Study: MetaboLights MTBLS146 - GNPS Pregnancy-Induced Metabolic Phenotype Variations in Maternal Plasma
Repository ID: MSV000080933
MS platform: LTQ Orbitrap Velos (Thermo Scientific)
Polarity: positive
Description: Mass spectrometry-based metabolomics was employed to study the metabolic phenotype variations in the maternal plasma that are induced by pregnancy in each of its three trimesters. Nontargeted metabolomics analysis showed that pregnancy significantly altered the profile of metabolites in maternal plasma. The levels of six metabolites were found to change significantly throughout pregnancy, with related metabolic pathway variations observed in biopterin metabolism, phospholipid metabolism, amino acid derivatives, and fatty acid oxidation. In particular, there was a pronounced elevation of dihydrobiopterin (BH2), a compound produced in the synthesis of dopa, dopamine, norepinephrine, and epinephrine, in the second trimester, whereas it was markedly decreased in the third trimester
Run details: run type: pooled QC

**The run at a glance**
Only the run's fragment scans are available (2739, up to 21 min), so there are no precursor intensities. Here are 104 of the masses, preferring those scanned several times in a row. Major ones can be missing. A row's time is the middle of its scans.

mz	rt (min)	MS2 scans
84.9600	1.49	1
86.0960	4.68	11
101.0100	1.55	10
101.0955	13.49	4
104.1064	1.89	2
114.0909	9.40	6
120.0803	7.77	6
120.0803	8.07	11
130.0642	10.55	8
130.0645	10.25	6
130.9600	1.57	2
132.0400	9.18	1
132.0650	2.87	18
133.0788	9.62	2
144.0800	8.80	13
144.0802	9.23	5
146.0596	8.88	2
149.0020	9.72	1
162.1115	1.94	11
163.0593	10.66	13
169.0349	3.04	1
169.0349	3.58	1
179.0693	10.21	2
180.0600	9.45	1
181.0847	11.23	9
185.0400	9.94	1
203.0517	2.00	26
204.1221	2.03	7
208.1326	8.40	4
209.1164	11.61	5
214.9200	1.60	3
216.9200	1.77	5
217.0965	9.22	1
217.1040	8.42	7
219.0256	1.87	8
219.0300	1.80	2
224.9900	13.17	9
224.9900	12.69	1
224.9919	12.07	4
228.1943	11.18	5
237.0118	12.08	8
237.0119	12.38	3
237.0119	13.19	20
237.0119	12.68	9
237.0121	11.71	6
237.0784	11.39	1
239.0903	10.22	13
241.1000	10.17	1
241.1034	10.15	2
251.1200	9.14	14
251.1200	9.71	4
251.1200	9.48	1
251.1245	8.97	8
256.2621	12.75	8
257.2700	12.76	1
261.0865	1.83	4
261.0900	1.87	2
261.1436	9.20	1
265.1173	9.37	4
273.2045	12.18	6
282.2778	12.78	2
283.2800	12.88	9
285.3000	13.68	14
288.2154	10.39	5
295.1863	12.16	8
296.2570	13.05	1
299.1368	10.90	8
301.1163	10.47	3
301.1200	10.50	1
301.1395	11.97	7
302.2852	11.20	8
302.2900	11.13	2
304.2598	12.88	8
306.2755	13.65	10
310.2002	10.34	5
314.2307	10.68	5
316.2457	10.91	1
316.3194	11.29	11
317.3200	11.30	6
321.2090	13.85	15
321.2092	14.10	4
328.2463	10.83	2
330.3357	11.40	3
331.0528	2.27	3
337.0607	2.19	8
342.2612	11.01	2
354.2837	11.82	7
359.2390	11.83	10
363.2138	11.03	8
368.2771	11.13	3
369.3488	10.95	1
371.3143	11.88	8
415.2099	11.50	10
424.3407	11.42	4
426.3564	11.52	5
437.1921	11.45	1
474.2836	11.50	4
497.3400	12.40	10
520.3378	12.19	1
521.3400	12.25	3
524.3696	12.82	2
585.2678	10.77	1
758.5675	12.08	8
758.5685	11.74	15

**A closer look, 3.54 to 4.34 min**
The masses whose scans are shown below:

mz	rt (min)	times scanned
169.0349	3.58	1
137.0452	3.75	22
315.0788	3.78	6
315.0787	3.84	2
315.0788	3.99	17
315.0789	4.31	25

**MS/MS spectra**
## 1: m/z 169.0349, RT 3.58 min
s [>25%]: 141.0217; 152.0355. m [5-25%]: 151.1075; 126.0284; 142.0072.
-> Ion formula C5H5N4O3+; adduct and structure open. This scan alone may not settle the call. Some main peaks are unassigned, so the spectrum may be mixed.

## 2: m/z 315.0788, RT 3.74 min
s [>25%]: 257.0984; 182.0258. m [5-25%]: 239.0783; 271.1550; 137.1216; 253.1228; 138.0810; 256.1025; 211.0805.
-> Best ion formula, uncertain: C10H16N2NaO8+. This scan alone may not settle the call. Some main peaks are unassigned, so the spectrum may be mixed.

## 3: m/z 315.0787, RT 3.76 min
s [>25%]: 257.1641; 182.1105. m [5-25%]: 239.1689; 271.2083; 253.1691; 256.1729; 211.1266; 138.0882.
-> Best ion formula, uncertain: C10H16N2NaO8+. This scan alone may not settle the call. Some main peaks are unassigned, so the spectrum may be mixed.

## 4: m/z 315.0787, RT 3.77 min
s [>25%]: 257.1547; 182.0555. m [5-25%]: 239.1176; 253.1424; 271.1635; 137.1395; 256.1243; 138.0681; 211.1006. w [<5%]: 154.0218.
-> Ion formula C10H16N2NaO8+; adduct and structure open. This scan alone may not settle the call. Some main peaks are unassigned, so the spectrum may be mixed.

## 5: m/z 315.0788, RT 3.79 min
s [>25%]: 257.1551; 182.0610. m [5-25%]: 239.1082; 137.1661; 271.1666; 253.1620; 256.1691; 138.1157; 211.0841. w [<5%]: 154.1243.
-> Ion formula C10H16N2NaO8+; adduct and structure open. This scan alone may not settle the call. Some main peaks are unassigned, so the spectrum may be mixed.

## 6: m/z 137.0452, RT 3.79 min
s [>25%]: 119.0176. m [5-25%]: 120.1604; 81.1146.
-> Best ion formula, uncertain: C5H5N4O+. This scan alone may not settle the call. Some main peaks are unassigned, so the spectrum may be mixed.

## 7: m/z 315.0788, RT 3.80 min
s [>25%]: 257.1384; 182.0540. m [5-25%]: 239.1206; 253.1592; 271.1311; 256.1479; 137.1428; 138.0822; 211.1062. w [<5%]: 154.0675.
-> Ion formula C10H16N2NaO8+; adduct and structure open. This scan alone may not settle the call. Some main peaks are unassigned, so the spectrum may be mixed.

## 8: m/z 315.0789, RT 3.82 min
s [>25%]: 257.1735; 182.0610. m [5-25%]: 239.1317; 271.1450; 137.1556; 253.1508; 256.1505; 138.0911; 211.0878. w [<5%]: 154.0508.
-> Best ion formula, uncertain: C10H16N2NaO8+. This scan alone may not settle the call. Some main peaks are unassigned, so the spectrum may be mixed.

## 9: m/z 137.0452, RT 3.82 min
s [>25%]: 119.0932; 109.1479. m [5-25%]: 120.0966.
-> Best ion formula, uncertain: C4H9O5+. This scan alone may not settle the call. Some main peaks are unassigned, so the spectrum may be mixed.

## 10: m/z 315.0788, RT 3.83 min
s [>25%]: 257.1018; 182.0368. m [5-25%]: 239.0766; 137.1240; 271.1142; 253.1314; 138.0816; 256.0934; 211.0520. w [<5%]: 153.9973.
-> Ion formula C10H16N2NaO8+; adduct and structure open. This scan alone may not settle the call. Some main peaks are unassigned, so the spectrum may be mixed.

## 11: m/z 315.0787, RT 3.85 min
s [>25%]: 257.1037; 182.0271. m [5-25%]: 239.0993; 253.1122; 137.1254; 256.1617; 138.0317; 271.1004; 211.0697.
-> Best ion formula, uncertain: C10H16N2NaO8+. This scan alone may not settle the call. Some main peaks are unassigned, so the spectrum may be mixed.

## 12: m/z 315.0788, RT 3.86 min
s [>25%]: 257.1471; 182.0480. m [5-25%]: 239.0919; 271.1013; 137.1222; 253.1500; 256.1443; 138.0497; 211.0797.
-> Ion formula C10H16N2NaO8+; adduct and structure open. This scan alone may not settle the call. Some main peaks are unassigned, so the spectrum may be mixed.

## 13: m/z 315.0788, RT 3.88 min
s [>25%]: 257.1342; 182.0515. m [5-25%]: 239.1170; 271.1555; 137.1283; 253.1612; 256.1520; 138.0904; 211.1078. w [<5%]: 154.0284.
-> Ion formula C10H16N2NaO8+; adduct and structure open. This scan alone may not settle the call. Some main peaks are unassigned, so the spectrum may be mixed.

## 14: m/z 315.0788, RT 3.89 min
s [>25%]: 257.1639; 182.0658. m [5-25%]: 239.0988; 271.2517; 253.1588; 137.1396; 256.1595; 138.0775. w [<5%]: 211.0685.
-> Ion formula C10H16N2NaO8+; adduct and structure open. This scan alone may not settle the call. Some main peaks are unassigned, so the spectrum may be mixed.

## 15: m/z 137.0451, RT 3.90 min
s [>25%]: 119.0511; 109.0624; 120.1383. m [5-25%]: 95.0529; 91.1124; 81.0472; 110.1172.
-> Best ion formula, uncertain: C5H5N4O+. This scan alone may not settle the call. Some main peaks are unassigned, so the spectrum may be mixed.

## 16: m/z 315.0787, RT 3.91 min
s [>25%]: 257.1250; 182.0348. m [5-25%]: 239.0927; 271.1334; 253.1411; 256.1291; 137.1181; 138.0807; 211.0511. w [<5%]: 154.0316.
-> Best ion formula, uncertain: C10H16N2NaO8+. This scan alone may not settle the call. Some main peaks are unassigned, so the spectrum may be mixed.

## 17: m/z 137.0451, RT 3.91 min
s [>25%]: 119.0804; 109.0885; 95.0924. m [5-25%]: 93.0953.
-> Best ion formula, uncertain: C4H9O5+. This scan alone may not settle the call. Some main peaks are unassigned, so the spectrum may be mixed.

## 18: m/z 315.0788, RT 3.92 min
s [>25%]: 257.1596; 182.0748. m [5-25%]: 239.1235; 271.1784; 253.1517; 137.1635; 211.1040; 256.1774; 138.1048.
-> Ion formula C10H16N2NaO8+; adduct and structure open. This scan alone may not settle the call. Some main peaks are unassigned, so the spectrum may be mixed.

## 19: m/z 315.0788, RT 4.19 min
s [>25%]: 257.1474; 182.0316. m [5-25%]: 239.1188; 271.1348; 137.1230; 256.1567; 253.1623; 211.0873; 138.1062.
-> Best ion formula, uncertain: C10H16N2NaO8+. This scan alone may not settle the call. Some main peaks are unassigned, so the spectrum may be mixed.

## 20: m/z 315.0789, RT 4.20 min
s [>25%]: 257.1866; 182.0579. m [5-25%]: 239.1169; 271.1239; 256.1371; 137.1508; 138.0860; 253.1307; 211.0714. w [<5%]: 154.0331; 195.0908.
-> Best ion formula, uncertain: C10H16N2NaO8+. This scan alone may not settle the call. Some main peaks are unassigned, so the spectrum may be mixed.

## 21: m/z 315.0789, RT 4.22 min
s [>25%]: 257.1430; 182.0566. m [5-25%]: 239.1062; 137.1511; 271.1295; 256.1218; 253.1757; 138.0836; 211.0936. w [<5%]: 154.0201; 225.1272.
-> Best ion formula, uncertain: C10H16N2NaO8+. This scan alone may not settle the call. Some main peaks are unassigned, so the spectrum may be mixed.

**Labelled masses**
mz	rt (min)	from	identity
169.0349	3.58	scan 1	probably C5H5N4O3+ (the spectrum may be mixed)
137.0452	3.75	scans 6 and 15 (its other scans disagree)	tentatively C5H5N4O+ (the spectrum may be mixed)
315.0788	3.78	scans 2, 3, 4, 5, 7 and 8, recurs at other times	tentatively C10H16N2NaO8+ (the spectrum may be mixed) (perhaps background, or a peak's tail)
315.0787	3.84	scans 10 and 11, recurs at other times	probably C10H16N2NaO8+ (the spectrum may be mixed) (perhaps background, or a peak's tail)
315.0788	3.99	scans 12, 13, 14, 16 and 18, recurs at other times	probably C10H16N2NaO8+ (the spectrum may be mixed) (perhaps background, or a peak's tail)
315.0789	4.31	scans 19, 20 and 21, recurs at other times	tentatively C10H16N2NaO8+ (the spectrum may be mixed) (perhaps background, or a peak's tail)